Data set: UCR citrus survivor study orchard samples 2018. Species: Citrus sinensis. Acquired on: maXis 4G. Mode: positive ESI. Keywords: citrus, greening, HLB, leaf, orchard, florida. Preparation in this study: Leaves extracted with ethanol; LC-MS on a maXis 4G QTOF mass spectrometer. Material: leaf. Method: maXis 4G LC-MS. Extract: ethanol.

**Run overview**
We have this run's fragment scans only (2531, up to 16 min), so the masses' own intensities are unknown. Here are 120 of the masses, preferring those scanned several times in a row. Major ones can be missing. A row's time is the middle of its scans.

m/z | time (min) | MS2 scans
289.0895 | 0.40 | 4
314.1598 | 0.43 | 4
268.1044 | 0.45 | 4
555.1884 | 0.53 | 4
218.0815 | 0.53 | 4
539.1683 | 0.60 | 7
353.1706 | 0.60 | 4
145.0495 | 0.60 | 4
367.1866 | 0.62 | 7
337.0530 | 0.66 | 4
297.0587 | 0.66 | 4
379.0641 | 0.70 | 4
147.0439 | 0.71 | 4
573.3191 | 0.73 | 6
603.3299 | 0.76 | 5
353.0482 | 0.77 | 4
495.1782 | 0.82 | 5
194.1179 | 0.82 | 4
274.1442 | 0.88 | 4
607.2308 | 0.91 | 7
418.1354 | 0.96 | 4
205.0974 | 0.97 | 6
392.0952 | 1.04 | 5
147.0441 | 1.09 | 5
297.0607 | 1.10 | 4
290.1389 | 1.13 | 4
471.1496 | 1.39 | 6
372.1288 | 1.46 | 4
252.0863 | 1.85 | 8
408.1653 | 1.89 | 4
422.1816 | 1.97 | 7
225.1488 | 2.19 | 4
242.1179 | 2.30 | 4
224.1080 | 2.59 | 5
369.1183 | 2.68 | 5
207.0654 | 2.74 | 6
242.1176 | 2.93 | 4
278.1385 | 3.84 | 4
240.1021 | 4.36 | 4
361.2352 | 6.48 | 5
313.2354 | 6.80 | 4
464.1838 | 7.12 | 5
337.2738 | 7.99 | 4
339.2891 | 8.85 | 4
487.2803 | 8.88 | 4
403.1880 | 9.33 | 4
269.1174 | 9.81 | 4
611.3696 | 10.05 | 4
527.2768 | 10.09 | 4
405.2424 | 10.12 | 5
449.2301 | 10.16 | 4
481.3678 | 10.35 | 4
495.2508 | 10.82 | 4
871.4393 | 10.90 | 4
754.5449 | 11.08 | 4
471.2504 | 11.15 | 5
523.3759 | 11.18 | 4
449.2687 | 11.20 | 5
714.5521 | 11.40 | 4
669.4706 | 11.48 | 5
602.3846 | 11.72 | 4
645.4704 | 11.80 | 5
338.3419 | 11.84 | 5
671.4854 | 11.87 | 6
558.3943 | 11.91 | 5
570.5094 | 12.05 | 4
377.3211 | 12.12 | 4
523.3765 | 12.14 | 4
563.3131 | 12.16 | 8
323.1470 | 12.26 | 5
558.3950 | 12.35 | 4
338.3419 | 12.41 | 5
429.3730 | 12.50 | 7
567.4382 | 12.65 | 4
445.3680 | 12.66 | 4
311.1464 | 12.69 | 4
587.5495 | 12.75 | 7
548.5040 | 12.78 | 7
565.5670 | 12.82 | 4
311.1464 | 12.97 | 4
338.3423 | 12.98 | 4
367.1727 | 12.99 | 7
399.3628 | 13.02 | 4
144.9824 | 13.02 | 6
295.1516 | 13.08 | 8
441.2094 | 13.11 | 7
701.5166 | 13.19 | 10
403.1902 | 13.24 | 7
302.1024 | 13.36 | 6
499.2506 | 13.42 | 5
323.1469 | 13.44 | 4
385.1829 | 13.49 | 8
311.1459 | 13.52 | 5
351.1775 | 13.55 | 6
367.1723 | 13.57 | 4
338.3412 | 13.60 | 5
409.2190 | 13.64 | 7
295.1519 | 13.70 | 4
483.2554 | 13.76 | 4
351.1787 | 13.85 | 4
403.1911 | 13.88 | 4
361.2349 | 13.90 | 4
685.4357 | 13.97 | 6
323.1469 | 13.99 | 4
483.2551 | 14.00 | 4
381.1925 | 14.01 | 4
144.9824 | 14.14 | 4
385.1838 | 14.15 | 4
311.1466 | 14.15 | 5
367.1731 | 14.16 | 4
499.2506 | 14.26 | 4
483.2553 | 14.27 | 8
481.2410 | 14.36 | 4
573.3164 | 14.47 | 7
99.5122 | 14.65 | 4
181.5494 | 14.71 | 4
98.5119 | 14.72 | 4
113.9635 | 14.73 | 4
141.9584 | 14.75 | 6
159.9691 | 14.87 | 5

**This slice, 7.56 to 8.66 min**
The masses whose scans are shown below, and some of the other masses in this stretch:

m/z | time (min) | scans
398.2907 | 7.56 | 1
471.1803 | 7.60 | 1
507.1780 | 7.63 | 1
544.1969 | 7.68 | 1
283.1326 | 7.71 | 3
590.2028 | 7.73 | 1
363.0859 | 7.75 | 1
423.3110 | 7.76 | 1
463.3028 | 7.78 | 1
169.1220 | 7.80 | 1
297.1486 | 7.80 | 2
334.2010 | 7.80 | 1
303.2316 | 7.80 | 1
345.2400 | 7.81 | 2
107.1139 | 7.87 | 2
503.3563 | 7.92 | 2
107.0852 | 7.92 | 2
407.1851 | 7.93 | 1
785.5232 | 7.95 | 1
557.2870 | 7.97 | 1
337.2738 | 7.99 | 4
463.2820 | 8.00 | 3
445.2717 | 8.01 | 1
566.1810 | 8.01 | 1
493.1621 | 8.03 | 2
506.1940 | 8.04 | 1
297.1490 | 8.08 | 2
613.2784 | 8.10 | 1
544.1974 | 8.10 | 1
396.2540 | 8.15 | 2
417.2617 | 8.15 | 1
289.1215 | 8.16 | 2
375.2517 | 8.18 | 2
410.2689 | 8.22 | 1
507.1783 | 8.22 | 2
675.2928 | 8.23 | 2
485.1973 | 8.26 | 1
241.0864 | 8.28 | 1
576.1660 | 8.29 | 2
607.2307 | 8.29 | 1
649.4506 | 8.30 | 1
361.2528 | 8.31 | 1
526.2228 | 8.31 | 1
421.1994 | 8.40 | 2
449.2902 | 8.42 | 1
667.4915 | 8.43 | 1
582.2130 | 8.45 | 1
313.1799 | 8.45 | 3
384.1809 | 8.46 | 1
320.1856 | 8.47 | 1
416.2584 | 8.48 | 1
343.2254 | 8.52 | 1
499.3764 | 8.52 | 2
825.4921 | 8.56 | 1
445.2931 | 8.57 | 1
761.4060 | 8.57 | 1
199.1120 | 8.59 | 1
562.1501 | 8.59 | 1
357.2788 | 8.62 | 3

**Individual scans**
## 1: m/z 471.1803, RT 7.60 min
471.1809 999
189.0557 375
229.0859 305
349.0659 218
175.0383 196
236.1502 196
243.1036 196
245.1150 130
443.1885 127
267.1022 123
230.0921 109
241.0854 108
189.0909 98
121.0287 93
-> C29H27O6+; most likely C29H26O6 as [M+H]+. No structure assigned.
Assigned peaks:
- 121.0287: C7H5O2+
- 175.0383: C10H7O3+
- 189.0557: C11H9O3+
- 189.0909: C12H13O2+
- 229.0859: C14H13O3+
- 241.0854: C15H13O3+
- 267.1022: C17H15O3+
- 471.1809: precursor

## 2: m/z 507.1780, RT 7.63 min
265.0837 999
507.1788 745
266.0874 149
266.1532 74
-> Ion formula probably C30H28NaO6+.
Assigned peaks:
- 265.0837: C15H14NaO3+
- 507.1788: precursor

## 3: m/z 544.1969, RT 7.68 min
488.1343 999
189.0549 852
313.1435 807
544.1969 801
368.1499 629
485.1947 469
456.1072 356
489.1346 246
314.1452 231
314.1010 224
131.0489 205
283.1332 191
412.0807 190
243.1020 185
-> Ion formula probably C31H30NO8+.
Possible structures for C31H29NO8 [M+H]+ (probability):
- COc1cc2oc(=O)ccc2cc1C(C=C(C)C)c1c(OC)cc2c(c1O)c(=O)c1ccc(O)c(OC)c1n2C (0.37)
- COc1cc2oc(=O)ccc2cc1C(C=C(C)C)c1c(OC)cc2[nH]c3c(OC)c(OC)ccc3c(=O)c2c1O (0.07)
- COc1cc2oc(=O)ccc2cc1C(C=C(C)C)c1c(O)cc2c(c1O)c(=O)c1ccc(OC)c(OC)c1n2C (0.05)
- not listed (0.51)
Assigned peaks:
- 131.0489: C9H7O+
- 189.0549: C11H9O3+
- 243.1020: C15H15O3+
- 283.1332: C18H19O3+
- 313.1435: C19H21O4+
- 314.1010: C17H16NO5+
- 368.1499: C21H22NO5+
- 412.0807: C24H14NO6+
- 456.1072: C26H18NO7+ (C5H12O lost)
- 485.1947: C30H29O6+ (CHNO2 lost)
- 488.1343: C27H22NO8+ (C4H8 lost)
- 544.1969: precursor

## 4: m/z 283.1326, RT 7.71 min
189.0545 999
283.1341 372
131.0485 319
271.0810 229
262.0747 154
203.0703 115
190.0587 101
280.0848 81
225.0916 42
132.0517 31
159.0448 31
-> Ion formula probably C18H19O3+.
Assigned peaks:
- 131.0485: C9H7O+
- 189.0545: C11H9O3+ (C7H10 lost)
- 203.0703: C12H11O3+ (C6H8 lost)
- 225.0916: C15H13O2+ (C3H6O lost)
- 283.1341: precursor

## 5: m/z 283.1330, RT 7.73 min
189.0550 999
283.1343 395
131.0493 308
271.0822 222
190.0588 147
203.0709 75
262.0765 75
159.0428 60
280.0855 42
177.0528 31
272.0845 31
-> Ion formula probably C18H19O3+.
Assigned peaks:
- 131.0493: C9H7O+
- 189.0550: C11H9O3+ (C7H10 lost)
- 203.0709: C12H11O3+ (C6H8 lost)
- 283.1343: precursor

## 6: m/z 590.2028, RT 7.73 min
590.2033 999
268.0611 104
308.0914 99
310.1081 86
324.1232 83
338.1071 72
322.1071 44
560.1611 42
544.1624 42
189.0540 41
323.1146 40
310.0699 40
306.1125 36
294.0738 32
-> Neutral losses: C2H6O to 544.1624.

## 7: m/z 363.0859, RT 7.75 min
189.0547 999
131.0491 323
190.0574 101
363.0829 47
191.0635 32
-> Candidate ion formulas, none certain: C13H19N2O8S+, score 0.16.

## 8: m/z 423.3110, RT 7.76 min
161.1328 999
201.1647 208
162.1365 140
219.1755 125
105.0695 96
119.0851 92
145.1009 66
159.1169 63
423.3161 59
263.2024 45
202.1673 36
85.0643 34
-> Ion formula probably C25H43O5+.
Assigned peaks:
- 105.0695: C8H9+
- 119.0851: C9H11+
- 145.1009: C11H13+
- 159.1169: C12H15+
- 161.1328: C12H17+
- 201.1647: C15H21+
- 219.1755: C15H23O+

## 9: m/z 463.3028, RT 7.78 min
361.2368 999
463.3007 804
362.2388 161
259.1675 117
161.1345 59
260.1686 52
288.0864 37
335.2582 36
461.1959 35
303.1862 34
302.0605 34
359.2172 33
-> Ion formula probably C25H44NaO6+. A better scan would help confirm this.
Assigned peaks:
- 259.1675: C15H24NaO2+
- 463.3007: precursor

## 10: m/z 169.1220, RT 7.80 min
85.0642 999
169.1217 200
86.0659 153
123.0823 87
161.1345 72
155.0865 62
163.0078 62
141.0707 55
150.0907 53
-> Ion formula C10H17O2+; adduct and structure open. A better scan would help confirm this.
Assigned peaks:
- 85.0642: C5H9O+ (C5H8O lost)
- 169.1217: precursor

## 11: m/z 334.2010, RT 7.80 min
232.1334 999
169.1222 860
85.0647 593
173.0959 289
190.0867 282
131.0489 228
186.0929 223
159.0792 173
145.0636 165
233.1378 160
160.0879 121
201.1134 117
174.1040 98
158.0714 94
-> C19H28NO4+; most likely C19H27NO4 as [M+H]+. No structure assigned.
Assigned peaks:
- 85.0647: C5H9O+
- 131.0489: C9H7O+
- 160.0879: C11H12O+•
- 169.1222: C10H17O2+
- 173.0959: C12H13O+
- 190.0867: C11H12NO2+
- 201.1134: C10H17O4+
- 232.1334: C14H18NO2+

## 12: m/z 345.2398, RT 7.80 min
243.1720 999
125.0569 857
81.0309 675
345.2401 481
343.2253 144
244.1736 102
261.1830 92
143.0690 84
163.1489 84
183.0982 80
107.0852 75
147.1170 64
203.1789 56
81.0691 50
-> C20H34NaO3+; most likely C20H34O3 as [M+Na]+. No structure assigned.
Possible structures for C20H34O3 [M+Na]+ (probability):
- CC(C)CC(=O)OC1CC2(C)OC(C)(C)C1CC1C(C)CCC12 (0.11)
- CC1=CCC2(C)CCC(O)(C(C)C)C2C(OC(=O)CC(C)C)C1 (0.05)
- CCC(C)C(=O)OC(C)(C)C12CC3CC(C1)C(C(C)(C)O)(C3)C2 (0.04)
- not listed (0.80)
Assigned peaks:
- 81.0309: C3H6NaO+
- 81.0691: C6H9+
- 107.0852: C8H11+
- 125.0569: C5H10NaO2+
- 147.1170: C11H15+
- 163.1489: C12H19+
- 183.0982: C8H16NaO3+
- 203.1789: C15H23+
- 243.1720: C15H24NaO+
- 261.1830: C15H26NaO2+ (C5H8O lost)
- 345.2401: precursor

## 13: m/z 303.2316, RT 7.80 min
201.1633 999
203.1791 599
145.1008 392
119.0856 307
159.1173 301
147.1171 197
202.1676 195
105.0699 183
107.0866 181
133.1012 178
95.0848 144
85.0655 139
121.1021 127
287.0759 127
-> Ion formula C20H31O2+; adduct and structure open. Class: Prenol lipids.
Assigned peaks:
- 85.0655: C5H9O+
- 95.0848: C7H11+
- 105.0699: C8H9+
- 119.0856: C9H11+
- 121.1021: C9H13+
- 133.1012: C10H13+
- 145.1008: C11H13+
- 147.1171: C11H15+
- 159.1173: C12H15+
- 201.1633: C15H21+
- 203.1791: C15H23+

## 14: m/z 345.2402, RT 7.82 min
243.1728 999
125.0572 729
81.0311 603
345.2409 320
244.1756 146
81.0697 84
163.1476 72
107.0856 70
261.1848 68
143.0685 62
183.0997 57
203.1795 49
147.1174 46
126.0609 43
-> C20H34NaO3+; most likely C20H34O3 as [M+Na]+. No structure assigned.
Possible structures for C20H34O3 [M+Na]+ (probability):
- CC(C)CC(=O)OC1CC2(C)OC(C)(C)C1CC1C(C)CCC12 (0.11)
- CC1=CCC2(C)CCC(O)(C(C)C)C2C(OC(=O)CC(C)C)C1 (0.05)
- CCC(C)C(=O)OC(C)(C)C12CC3CC(C1)C(C(C)(C)O)(C3)C2 (0.04)
- not listed (0.80)
Assigned peaks:
- 81.0311: C3H6NaO+
- 81.0697: C6H9+
- 107.0856: C8H11+
- 125.0572: C5H10NaO2+
- 143.0685: C5H12NaO3+
- 147.1174: C11H15+
- 163.1476: C12H19+
- 183.0997: C8H16NaO3+
- 203.1795: C15H23+
- 261.1848: C17H25O2+
- 345.2409: precursor

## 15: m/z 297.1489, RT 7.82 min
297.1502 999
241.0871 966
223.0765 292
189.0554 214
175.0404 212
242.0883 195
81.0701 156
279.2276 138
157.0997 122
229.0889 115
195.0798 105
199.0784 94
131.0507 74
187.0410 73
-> Ion formula C19H21O3+; adduct and structure open. A better scan would help confirm this.
Assigned peaks:
- 81.0701: C6H9+
- 189.0554: C11H9O3+
- 195.0798: C14H11O+
- 223.0765: C15H11O2+ (C4H10O lost)
- 241.0871: C15H13O3+ (C4H8 lost)
- 297.1502: precursor

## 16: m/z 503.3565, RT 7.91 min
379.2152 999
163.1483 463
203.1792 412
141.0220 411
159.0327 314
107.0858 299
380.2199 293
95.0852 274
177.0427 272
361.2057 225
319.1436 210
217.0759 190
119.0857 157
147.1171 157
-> Fragments with one fitting formula: 163.1483 C12H19+, 147.1171 C11H15+, 119.0857 C9H11+, 107.0858 C8H11+, 95.0852 C7H11+.

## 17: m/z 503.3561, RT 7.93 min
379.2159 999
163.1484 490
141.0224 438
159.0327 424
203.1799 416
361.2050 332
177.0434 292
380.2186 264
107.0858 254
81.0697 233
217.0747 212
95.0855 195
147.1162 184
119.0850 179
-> Fragments with one fitting formula: 163.1484 C12H19+, 147.1162 C11H15+, 119.0850 C9H11+, 107.0858 C8H11+, 95.0855 C7H11+, 81.0697 C6H9+.

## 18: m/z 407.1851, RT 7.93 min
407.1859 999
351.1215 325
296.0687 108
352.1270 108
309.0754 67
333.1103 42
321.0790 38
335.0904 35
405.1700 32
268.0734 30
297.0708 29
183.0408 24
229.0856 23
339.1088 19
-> C25H27O5+; most likely C25H26O5 as [M+H]+. No structure assigned.
Assigned peaks:
- 229.0856: C14H13O3+
- 296.0687: C17H12O5+•
- 309.0754: C18H13O5+ (C7H14 lost)
- 333.1103: C21H17O4+ (C4H10O lost)
- 335.0904: C20H15O5+ (C5H12 lost)
- 351.1215: C21H19O5+ (C4H8 lost)
- 407.1859: precursor

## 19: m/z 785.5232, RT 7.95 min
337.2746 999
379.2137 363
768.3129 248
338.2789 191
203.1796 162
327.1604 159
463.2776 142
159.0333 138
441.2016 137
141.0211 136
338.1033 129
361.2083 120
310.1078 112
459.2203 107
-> No confident match or formula.

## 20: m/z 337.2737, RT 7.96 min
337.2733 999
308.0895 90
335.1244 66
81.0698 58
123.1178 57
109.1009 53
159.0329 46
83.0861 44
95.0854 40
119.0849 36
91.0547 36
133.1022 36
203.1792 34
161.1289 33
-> Ion formula C21H37O3+; adduct and structure open.

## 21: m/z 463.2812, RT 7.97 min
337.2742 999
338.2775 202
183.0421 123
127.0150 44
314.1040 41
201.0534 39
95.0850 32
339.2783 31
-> Tentatively CCCCCC=CCC=CCCCCCCCC(=O)OCC(O)COP(=O)(O)OCC or a related isomer (C23H43O7P, [M+H]+).
Possible structures for C23H43O7P [M+H]+ (probability):
- CCCCCC=CCC=CCCCCCCCC(=O)OCC(O)COP(=O)(O)OCC (0.41)
- CCCCCC=CCC=CCCCCCCCC(=O)OC(CO)COP(=O)(O)OCC (in silico) (0.05)
- not listed (0.54)
Assigned peaks:
- 127.0150: C2H8O4P+
- 183.0421: C5H12O5P+
- 337.2742: C21H37O3+

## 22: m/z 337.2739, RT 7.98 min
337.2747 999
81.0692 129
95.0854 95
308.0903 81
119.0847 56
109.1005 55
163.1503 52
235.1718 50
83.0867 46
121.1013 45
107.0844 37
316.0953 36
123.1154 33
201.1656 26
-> Ion formula C21H37O3+; adduct and structure open.

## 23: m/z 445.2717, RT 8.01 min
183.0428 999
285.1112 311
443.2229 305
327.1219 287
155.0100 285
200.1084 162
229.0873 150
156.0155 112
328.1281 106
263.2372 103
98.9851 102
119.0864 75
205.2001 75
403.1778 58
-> Ion formula probably C22H41N2O5S+. A better scan would help confirm this.

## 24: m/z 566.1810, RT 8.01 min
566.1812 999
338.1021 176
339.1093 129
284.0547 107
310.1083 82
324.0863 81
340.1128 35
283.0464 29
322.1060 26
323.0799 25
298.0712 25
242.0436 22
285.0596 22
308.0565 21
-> C33H28NO8+; most likely C33H27NO8 as [M+H]+. No structure assigned. Class: Quinolines and derivatives.
Assigned peaks:
- 242.0436: C13H8NO4+
- 283.0464: C12H11O8+
- 284.0547: C15H10NO5+
- 298.0712: C16H12NO5+
- 308.0565: C17H10NO5+
- 310.1083: C18H16NO4+
- 322.1060: C19H16NO4+
- 323.0799: C18H13NO5+•
- 324.0863: C18H14NO5+
- 338.1021: C19H16NO5+
- 566.1812: precursor

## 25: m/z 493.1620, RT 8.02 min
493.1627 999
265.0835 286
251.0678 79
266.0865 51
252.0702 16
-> C29H26NaO6+; most likely C29H26O6 as [M+Na]+. No structure assigned. Class: Coumarins and derivatives.
Assigned peaks:
- 251.0678: C14H12NaO3+
- 265.0835: C15H14NaO3+
- 493.1627: precursor

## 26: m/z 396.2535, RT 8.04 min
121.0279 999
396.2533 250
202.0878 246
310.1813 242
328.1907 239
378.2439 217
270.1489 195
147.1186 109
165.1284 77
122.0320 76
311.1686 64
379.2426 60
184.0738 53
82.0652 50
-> C25H34NO3+; most likely C25H33NO3 as [M+H]+. No structure assigned.
Assigned peaks:
- 82.0652: C5H8N+
- 121.0279: C7H5O2+
- 165.1284: C11H17O+
- 270.1489: C17H20NO2+
- 310.1813: C20H24NO2+ (C5H10O lost)
- 328.1907: C20H26NO3+ (C5H8 lost)
- 378.2439: C25H32NO2+ (H2O lost)
- 396.2533: precursor

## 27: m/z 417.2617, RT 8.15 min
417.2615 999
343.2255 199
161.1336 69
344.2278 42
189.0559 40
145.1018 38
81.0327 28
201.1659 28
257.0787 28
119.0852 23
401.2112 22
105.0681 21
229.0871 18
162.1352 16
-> C23H38NaO5+; most likely C23H38O5 as [M+Na]+. No structure assigned.
Assigned peaks:
- 81.0327: C5H5O+
- 119.0852: C9H11+
- 145.1018: C11H13+
- 417.2615: precursor

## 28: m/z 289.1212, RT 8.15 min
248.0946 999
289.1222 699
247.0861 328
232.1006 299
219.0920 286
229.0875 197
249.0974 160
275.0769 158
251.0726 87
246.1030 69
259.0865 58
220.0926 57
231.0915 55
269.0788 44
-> Candidate ion formulas, none certain: C15H18ClN4+, score 0.52; C12H21N2O4S+, score 0.09. If right, neutral C15H17ClN4, [M+H]+.

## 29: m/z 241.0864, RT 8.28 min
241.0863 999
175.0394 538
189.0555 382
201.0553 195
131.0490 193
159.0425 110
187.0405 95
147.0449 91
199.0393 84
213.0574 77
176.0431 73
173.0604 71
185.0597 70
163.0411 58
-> Ion formula C15H13O3+; adduct and structure open.
Assigned peaks:
- 131.0490: C9H7O+
- 147.0449: C9H7O2+ (C6H6O lost)
- 173.0604: C11H9O2+ (C4H4O lost)
- 175.0394: C10H7O3+ (C5H6 lost)
- 185.0597: C12H9O2+ (C3H4O lost)
- 189.0555: C11H9O3+ (C4H4 lost)
- 199.0393: C12H7O3+ (C3H6 lost)
- 201.0553: C12H9O3+ (C3H4 lost)
- 241.0863: precursor

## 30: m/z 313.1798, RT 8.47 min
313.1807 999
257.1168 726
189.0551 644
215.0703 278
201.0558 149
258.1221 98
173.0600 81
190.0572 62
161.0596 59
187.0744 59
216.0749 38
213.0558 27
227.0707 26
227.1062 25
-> C20H25O3+; most likely C20H24O3 as [M+H]+. No structure assigned.
Assigned peaks:
- 161.0596: C10H9O2+
- 173.0600: C11H9O2+
- 187.0744: C12H11O2+
- 189.0551: C11H9O3+
- 201.0558: C12H9O3+
- 215.0703: C13H11O3+ (C7H14 lost)
- 257.1168: C16H17O3+ (C4H8 lost)
- 313.1807: precursor

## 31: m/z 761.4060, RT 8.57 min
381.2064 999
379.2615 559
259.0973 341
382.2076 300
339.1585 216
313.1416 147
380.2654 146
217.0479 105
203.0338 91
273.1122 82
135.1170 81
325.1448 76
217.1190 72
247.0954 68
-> Ion formula C48H57O8+; adduct and structure open.
Assigned peaks:
- 135.1170: C10H15+
- 203.0338: C11H7O4+
- 247.0954: C14H15O4+
- 259.0973: C15H15O4+
- 273.1122: C16H17O4+
- 313.1416: C19H21O4+
- 325.1448: C20H21O4+
- 339.1585: C21H23O4+
- 379.2615: C26H35O2+
- 381.2064: C24H29O4+

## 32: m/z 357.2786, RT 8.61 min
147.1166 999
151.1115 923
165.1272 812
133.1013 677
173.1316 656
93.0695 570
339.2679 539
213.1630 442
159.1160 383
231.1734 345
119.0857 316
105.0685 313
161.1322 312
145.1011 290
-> Ion formula C24H37O2+; adduct and structure open.
Assigned peaks:
- 93.0695: C7H9+
- 119.0857: C9H11+
- 133.1013: C10H13+
- 145.1011: C11H13+
- 147.1166: C11H15+
- 151.1115: C10H15O+
- 159.1160: C12H15+
- 161.1322: C12H17+
- 165.1272: C11H17O+
- 173.1316: C13H17+
- 213.1630: C16H21+
- 231.1734: C16H23O+
- 339.2679: C24H35O+ (H2O lost)

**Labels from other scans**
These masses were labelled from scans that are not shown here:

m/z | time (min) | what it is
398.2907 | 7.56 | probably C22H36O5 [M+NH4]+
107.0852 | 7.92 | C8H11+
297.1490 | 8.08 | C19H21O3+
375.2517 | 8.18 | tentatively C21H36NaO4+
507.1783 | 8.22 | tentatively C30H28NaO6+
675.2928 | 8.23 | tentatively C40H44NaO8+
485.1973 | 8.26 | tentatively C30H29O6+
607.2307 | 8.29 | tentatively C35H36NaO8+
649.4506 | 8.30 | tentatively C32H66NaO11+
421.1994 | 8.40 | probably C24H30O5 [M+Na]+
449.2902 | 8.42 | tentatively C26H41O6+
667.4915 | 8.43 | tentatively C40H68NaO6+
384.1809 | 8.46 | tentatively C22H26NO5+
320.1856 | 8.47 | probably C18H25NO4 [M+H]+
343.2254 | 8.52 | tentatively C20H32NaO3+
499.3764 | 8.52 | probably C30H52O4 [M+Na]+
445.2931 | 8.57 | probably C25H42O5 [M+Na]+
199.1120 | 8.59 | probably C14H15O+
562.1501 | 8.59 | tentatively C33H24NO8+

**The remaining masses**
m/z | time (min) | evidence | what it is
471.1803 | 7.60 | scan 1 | probably C29H26O6 [M+H]+
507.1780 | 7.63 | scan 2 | tentatively C30H28NaO6+
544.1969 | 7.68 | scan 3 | tentatively C31H30NO8+
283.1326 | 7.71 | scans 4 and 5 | tentatively C18H19O3+
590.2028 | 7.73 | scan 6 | unknown
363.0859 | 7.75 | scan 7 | unknown
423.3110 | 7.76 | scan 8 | tentatively C25H43O5+
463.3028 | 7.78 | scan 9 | tentatively C25H44NaO6+
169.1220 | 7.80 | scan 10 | probably C10H17O2+
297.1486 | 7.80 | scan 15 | probably C19H21O3+
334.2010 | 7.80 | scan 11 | probably C19H27NO4 [M+H]+
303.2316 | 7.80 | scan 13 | C20H31O2+
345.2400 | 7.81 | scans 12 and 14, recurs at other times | probably C20H34O3 [M+Na]+ (perhaps background, or a peak's tail)
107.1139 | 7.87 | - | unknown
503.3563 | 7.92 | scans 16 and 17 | unknown
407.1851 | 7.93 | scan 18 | probably C25H26O5 [M+H]+
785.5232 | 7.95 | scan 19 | unknown
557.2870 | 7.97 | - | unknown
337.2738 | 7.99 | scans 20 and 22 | probably C21H37O3+
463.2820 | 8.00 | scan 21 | tentatively CCCCCC=CCC=CCCCCCCCC(=O)OCC(O)COP(=O)(O)OCC or an isomer, C23H43O7P [M+H]+
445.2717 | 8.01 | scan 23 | tentatively C22H41N2O5S+
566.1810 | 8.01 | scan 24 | probably C33H27NO8 [M+H]+
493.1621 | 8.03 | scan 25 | probably C29H26O6 [M+Na]+
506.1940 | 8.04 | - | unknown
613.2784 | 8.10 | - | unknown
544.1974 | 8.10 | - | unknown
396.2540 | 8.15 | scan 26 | probably C25H33NO3 [M+H]+
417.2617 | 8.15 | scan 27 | probably C23H38O5 [M+Na]+
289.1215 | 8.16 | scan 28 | unknown
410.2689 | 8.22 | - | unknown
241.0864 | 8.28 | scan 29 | C15H13O3+
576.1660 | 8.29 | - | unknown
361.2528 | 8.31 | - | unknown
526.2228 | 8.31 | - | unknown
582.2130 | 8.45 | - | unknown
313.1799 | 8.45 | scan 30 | probably C20H24O3 [M+H]+
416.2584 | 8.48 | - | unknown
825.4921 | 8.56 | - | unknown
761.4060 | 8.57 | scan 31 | C48H57O8+
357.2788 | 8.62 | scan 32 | C24H37O2+